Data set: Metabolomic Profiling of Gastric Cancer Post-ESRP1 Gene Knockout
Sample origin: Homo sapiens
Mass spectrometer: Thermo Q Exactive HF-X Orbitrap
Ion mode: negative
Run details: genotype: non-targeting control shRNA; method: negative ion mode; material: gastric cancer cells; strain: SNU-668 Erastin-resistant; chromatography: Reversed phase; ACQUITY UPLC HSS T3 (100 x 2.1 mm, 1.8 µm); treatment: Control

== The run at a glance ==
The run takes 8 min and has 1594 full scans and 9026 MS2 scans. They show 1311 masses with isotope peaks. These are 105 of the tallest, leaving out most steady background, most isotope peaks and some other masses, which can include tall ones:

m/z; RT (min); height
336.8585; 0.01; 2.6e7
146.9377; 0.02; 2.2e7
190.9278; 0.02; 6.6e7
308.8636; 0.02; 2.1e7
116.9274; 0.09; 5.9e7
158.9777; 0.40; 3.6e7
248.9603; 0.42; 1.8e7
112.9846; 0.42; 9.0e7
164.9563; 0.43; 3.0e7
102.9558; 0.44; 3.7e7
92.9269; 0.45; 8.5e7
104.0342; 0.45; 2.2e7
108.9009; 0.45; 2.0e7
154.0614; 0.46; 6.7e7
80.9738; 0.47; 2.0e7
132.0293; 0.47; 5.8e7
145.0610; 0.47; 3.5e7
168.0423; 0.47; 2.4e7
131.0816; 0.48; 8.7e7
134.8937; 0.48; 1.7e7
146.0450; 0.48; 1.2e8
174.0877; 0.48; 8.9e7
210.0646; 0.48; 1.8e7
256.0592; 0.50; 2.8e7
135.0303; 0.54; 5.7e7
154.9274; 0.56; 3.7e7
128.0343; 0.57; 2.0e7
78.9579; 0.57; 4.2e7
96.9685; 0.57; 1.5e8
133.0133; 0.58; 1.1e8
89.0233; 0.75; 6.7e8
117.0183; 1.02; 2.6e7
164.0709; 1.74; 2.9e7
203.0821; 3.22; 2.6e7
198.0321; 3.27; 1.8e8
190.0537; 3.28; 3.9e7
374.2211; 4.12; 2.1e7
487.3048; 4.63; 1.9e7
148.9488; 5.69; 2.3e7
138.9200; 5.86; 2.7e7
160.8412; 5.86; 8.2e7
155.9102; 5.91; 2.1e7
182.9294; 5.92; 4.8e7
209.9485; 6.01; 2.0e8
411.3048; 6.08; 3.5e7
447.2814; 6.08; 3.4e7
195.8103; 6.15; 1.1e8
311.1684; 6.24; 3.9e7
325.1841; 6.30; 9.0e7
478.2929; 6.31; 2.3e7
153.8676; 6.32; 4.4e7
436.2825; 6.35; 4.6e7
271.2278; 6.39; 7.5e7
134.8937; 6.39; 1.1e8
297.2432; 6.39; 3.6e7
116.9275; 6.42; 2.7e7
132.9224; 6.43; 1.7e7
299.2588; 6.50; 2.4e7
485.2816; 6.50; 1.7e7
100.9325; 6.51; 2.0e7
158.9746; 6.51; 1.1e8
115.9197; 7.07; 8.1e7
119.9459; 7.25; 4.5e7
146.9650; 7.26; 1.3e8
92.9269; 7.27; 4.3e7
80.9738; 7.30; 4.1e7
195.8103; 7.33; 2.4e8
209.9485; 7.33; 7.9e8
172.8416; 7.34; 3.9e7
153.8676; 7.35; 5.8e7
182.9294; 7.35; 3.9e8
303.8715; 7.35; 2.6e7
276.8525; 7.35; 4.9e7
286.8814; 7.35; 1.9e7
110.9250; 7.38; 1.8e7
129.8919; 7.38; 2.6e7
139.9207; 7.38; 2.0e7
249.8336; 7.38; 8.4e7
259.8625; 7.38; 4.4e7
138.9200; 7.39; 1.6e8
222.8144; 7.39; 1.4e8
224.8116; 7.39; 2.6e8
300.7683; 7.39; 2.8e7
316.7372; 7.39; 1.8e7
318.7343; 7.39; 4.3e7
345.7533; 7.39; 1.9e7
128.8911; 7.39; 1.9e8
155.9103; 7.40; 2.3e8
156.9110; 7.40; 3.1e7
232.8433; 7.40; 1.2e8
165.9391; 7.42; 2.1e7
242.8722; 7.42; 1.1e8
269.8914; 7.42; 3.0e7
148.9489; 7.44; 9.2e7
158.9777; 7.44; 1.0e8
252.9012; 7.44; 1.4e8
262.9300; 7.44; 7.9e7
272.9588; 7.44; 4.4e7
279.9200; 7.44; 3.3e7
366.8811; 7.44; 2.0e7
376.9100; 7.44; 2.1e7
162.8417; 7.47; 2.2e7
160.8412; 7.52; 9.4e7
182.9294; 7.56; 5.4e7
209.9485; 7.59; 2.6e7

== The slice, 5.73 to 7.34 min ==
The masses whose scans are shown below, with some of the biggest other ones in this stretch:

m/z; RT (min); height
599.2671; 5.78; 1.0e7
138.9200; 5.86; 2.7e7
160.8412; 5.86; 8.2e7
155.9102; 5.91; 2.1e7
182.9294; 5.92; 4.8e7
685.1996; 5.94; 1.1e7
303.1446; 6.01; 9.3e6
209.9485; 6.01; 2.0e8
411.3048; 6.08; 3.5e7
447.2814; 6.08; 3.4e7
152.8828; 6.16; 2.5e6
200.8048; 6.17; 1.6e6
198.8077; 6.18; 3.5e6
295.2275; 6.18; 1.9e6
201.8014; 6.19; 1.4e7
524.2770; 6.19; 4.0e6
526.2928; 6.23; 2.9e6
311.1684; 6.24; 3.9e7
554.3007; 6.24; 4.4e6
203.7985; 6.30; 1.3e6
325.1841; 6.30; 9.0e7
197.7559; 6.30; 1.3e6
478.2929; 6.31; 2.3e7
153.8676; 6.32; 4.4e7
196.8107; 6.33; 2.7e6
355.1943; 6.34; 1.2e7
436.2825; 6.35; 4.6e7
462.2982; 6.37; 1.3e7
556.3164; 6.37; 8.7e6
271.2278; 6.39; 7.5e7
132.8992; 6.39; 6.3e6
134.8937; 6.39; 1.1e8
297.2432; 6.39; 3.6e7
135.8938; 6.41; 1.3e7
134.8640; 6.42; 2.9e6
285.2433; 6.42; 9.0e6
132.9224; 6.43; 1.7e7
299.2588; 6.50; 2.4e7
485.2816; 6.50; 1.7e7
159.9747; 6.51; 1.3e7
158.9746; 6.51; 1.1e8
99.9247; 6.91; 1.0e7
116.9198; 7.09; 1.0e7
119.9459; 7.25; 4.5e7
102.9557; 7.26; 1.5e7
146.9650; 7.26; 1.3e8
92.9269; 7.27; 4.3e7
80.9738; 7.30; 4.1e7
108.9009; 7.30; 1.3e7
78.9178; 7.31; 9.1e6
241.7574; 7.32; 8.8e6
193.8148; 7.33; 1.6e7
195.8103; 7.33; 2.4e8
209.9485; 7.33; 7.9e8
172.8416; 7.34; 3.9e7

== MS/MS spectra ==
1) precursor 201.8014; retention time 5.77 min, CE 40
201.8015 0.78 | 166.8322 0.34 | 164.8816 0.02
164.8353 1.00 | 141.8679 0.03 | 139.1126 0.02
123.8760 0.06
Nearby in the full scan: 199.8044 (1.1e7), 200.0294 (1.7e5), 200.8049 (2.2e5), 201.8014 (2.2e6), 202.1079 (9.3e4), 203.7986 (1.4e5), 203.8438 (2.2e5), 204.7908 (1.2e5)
Reads as inorganic or metal-containing ion.

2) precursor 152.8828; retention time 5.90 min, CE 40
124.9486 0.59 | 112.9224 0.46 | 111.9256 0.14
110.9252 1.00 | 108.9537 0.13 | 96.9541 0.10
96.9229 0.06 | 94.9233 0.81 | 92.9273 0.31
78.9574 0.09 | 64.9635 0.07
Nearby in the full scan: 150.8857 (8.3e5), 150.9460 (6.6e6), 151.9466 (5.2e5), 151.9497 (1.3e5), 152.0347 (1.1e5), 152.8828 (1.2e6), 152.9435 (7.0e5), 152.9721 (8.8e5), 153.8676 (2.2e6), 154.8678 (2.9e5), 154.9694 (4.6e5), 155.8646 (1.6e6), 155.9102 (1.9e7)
Reads as inorganic or metal-containing ion. The spectrum may be mixed.

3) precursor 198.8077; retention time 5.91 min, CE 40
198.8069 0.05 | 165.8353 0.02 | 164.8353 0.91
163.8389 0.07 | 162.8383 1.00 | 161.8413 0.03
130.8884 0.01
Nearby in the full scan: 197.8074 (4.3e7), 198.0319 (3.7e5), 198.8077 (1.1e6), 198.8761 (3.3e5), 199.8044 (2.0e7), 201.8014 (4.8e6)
Reads as inorganic or metal-containing ion.

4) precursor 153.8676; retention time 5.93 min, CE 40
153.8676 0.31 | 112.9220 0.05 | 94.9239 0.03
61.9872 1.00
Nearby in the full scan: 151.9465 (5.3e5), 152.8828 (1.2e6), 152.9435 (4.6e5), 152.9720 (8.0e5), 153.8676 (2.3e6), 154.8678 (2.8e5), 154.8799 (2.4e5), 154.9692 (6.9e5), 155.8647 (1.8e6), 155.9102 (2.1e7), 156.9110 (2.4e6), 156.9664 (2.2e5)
Reads as inorganic or metal-containing ion. A better scan would help confirm this.

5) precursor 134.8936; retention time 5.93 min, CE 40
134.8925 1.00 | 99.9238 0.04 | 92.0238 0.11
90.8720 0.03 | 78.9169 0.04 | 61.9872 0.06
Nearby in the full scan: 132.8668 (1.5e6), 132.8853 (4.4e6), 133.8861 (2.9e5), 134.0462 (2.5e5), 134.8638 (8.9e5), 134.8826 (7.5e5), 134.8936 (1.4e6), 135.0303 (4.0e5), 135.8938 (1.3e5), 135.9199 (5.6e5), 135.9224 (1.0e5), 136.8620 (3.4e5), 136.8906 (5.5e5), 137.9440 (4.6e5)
Reads as inorganic or metal-containing ion. The spectrum may be mixed.

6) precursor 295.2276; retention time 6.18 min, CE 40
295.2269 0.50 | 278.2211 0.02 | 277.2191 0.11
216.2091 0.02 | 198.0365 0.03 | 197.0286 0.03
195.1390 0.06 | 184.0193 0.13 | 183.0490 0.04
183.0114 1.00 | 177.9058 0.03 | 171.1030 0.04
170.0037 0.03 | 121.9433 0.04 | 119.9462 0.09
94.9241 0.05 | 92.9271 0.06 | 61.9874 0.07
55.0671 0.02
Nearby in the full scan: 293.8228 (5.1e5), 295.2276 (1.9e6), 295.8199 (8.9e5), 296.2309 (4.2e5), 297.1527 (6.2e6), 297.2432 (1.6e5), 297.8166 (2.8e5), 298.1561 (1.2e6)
Tentative composition C18H31O3-. Much of the strong signal is not assigned to this ion.

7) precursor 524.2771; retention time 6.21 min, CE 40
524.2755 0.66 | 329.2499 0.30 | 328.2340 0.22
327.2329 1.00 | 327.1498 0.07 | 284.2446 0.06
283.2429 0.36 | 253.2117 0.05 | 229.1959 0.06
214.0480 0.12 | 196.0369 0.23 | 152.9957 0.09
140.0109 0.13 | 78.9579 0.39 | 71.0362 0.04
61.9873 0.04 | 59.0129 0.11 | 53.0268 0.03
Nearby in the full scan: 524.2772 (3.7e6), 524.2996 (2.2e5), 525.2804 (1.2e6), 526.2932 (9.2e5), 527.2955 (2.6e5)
Tentative composition C27H43NO7P-. A better scan would help confirm this.

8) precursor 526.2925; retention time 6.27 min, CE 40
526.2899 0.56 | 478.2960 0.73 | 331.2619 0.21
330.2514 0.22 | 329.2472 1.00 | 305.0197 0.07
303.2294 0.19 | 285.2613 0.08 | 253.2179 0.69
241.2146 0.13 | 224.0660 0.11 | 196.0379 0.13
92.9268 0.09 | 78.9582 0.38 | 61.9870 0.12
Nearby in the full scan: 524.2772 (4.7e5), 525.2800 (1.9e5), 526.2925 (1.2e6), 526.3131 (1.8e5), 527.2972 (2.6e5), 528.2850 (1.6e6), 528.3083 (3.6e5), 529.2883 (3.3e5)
Tentative composition C25H46NNaO7P-. Another ion of the same compound would help confirm this.

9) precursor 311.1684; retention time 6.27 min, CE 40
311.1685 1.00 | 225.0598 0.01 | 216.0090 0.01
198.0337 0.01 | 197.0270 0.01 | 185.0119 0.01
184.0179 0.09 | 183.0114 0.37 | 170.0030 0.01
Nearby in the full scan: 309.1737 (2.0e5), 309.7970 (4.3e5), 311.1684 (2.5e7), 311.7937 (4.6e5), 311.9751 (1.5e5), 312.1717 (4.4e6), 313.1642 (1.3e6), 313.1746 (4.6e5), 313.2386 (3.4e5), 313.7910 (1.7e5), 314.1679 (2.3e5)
Candidate ion formulas, none certain: C17H27O3S-, score 0.31. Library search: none.

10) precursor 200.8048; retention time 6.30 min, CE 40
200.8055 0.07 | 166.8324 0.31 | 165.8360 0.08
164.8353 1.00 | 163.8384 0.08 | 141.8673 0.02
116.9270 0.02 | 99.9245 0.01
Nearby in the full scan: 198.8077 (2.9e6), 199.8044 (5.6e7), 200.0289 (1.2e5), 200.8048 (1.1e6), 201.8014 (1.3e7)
Reads as inorganic or metal-containing ion.

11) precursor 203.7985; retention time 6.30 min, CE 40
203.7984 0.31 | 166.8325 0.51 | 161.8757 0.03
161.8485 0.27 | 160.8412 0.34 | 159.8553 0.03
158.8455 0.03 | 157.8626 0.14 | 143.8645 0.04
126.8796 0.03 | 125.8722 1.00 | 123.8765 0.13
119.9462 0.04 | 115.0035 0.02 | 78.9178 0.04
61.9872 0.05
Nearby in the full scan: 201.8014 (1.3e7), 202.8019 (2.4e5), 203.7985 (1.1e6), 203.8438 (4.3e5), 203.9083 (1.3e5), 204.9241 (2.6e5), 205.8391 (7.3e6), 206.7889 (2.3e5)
Reads as inorganic or metal-containing ion.

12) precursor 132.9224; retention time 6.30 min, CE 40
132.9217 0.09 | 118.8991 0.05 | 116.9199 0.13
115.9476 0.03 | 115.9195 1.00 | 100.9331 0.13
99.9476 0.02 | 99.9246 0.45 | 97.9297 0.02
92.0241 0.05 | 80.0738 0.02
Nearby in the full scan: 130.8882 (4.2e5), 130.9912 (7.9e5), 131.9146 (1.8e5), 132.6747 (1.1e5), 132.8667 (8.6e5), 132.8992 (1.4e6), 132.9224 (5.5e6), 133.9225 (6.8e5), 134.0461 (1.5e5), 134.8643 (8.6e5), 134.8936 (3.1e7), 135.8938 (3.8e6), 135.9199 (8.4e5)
Reads as inorganic or metal-containing ion.

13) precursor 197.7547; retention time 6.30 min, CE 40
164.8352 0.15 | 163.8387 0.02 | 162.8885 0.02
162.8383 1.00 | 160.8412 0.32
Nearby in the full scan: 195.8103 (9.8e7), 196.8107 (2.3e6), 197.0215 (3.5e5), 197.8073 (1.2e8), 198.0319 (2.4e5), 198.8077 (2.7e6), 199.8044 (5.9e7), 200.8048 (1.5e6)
Reads as inorganic or metal-containing ion. The spectrum may be mixed.

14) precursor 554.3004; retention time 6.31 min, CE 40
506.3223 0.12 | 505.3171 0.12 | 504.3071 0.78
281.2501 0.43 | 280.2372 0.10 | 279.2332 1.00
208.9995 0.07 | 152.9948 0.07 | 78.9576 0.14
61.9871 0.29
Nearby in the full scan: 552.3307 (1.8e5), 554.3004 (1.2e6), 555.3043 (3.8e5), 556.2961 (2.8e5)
Tentative composition C26H50ClNO7P-. A better scan would help confirm this.

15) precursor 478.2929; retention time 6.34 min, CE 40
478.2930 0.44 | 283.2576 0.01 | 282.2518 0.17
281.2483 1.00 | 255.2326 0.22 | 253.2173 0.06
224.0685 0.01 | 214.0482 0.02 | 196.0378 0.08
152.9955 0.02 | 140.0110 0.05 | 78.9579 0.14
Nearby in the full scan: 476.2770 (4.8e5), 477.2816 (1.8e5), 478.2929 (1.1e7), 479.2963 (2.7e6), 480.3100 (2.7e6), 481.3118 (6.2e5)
Ion formula C23H45NO7P-; adduct and structure open.

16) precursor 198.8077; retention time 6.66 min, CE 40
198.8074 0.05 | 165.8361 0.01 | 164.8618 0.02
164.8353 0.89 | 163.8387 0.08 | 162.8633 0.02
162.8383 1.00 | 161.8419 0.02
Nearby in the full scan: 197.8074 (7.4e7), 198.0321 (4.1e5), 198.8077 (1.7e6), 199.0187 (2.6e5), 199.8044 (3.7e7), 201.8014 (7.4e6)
Reads as inorganic or metal-containing ion.

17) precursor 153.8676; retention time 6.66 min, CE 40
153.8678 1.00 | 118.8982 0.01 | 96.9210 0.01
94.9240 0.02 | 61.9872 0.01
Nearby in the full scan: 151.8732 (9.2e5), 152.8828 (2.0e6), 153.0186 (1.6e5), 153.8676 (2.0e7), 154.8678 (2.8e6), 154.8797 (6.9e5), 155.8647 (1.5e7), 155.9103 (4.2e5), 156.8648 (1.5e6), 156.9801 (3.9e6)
Reads as inorganic or metal-containing ion.

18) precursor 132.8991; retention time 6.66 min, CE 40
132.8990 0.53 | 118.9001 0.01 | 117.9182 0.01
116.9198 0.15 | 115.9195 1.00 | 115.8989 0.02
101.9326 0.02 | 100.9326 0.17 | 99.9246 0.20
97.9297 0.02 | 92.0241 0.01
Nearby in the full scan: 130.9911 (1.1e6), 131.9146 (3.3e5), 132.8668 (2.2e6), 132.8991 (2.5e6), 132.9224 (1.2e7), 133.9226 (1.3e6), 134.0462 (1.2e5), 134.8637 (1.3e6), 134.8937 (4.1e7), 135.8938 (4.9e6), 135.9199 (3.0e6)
Reads as inorganic or metal-containing ion. The spectrum may be mixed.

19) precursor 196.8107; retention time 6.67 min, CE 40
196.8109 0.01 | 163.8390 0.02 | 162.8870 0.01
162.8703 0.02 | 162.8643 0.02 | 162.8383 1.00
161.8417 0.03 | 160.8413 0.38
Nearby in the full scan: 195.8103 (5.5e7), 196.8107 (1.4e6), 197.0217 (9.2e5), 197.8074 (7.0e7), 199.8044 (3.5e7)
Reads as inorganic or metal-containing ion.

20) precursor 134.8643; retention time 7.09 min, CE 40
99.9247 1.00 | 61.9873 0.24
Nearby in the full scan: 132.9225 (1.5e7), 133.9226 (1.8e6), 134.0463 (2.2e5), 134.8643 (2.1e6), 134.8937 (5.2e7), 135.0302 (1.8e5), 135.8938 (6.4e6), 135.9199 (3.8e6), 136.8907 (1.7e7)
Reads as inorganic or metal-containing ion. A better scan would help confirm this. The spectrum may be mixed.

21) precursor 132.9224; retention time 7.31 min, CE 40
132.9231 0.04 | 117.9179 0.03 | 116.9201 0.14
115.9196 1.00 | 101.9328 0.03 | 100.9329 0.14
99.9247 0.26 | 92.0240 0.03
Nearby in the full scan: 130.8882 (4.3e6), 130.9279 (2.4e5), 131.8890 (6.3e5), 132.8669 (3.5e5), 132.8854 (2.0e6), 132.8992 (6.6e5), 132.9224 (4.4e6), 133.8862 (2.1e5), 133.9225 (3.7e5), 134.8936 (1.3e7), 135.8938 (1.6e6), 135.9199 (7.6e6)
Reads as inorganic or metal-containing ion.

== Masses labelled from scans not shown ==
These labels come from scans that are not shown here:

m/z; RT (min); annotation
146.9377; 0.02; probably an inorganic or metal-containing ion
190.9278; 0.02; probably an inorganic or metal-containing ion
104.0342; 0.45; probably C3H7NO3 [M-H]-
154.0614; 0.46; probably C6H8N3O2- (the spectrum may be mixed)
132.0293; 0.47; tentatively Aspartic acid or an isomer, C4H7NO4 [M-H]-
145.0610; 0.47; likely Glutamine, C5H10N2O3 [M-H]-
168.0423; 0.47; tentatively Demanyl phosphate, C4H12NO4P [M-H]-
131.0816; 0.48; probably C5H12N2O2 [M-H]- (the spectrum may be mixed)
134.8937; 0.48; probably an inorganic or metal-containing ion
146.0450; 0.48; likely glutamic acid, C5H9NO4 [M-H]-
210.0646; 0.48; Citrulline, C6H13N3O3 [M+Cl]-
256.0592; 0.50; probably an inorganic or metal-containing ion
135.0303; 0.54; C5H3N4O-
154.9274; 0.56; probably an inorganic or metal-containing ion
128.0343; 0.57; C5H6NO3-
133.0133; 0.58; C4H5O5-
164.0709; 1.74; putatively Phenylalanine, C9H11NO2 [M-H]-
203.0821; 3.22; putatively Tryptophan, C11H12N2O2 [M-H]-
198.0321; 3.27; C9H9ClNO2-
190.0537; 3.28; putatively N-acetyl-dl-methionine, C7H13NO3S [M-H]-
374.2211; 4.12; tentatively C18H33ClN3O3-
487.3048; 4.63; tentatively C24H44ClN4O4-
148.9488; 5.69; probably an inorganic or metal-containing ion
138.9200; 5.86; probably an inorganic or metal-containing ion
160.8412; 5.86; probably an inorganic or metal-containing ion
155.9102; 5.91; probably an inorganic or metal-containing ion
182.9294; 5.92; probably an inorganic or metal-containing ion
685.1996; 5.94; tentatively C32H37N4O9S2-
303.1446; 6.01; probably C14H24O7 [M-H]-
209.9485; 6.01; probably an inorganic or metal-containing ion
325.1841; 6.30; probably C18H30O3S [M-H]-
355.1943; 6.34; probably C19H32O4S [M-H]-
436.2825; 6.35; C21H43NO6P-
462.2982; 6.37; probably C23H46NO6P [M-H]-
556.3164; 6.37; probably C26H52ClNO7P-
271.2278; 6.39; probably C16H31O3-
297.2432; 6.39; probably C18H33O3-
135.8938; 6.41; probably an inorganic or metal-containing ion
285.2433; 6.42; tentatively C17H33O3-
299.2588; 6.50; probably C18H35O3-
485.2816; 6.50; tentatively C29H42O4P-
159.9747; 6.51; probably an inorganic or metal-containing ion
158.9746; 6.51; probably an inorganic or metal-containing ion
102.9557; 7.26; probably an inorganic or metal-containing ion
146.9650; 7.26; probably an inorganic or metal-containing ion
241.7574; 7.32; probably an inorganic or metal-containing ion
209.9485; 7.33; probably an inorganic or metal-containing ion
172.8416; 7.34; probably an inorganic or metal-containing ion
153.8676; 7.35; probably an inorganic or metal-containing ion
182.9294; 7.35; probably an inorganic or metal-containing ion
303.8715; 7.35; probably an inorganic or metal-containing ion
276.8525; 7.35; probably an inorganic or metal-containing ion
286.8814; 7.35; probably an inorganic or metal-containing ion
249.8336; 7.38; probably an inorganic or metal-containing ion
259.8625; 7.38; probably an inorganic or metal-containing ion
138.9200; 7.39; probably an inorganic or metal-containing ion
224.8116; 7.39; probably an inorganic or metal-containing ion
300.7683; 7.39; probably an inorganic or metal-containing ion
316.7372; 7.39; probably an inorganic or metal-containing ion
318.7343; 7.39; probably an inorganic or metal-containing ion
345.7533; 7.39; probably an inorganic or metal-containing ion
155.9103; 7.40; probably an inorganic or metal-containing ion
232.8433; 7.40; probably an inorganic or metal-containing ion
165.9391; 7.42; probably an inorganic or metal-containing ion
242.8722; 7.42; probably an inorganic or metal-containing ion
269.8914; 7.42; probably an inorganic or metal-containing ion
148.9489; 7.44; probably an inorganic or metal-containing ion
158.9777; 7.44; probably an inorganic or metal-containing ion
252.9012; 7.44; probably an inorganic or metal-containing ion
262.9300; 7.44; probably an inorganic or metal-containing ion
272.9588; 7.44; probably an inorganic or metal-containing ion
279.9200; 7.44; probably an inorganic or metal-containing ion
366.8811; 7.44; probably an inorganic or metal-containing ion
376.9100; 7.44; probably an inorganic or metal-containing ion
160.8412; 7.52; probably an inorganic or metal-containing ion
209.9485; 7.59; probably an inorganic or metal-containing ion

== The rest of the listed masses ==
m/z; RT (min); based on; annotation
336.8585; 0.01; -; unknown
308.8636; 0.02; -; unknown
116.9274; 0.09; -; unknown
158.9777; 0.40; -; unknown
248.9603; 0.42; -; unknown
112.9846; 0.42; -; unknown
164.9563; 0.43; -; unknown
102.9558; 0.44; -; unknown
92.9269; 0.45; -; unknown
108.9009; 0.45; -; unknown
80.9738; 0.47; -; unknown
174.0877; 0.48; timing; probably [M-H]- of the molecule that gives 210.0646 (Citrulline)
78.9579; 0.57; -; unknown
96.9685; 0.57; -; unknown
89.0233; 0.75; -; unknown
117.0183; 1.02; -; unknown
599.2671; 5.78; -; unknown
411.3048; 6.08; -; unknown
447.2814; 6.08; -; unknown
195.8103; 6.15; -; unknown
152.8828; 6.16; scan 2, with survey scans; probably an isotope peak of 150.8857
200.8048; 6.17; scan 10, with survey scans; probably an isotope peak of 197.8073
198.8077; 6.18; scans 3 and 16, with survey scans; probably an isotope peak of 197.8073
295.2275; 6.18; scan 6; tentatively C18H31O3- (the spectrum may be mixed)
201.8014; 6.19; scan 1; probably an inorganic or metal-containing ion
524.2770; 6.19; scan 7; tentatively C27H43NO7P-
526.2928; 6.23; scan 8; tentatively C25H46NNaO7P-
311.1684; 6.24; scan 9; unknown
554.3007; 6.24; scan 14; tentatively C26H50ClNO7P-
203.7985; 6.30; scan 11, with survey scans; probably an isotope peak of 201.8014
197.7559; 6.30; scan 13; probably an inorganic or metal-containing ion
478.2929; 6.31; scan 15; probably C23H45NO7P-
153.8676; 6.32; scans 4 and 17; probably an inorganic or metal-containing ion
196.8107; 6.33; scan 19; probably an inorganic or metal-containing ion
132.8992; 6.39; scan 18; probably an inorganic or metal-containing ion
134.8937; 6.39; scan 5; probably an inorganic or metal-containing ion
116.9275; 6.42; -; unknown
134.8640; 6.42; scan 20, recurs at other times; probably an inorganic or metal-containing ion (perhaps background, or a peak's tail)
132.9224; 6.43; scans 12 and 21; probably an inorganic or metal-containing ion
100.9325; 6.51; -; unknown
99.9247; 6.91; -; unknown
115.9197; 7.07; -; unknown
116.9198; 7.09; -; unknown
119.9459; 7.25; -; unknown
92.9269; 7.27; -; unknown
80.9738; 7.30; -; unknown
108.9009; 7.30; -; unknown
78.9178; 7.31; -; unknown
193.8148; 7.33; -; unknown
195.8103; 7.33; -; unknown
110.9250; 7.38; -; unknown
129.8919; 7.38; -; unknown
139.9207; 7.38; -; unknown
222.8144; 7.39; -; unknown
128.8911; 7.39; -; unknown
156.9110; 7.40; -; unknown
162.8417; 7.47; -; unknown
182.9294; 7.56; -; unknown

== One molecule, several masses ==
- At 0.48 min, 2 masses probably come from one molecule, Citrulline (C6H13N3O3): 210.0646 [M+Cl]- and 174.0877 [M-H]-.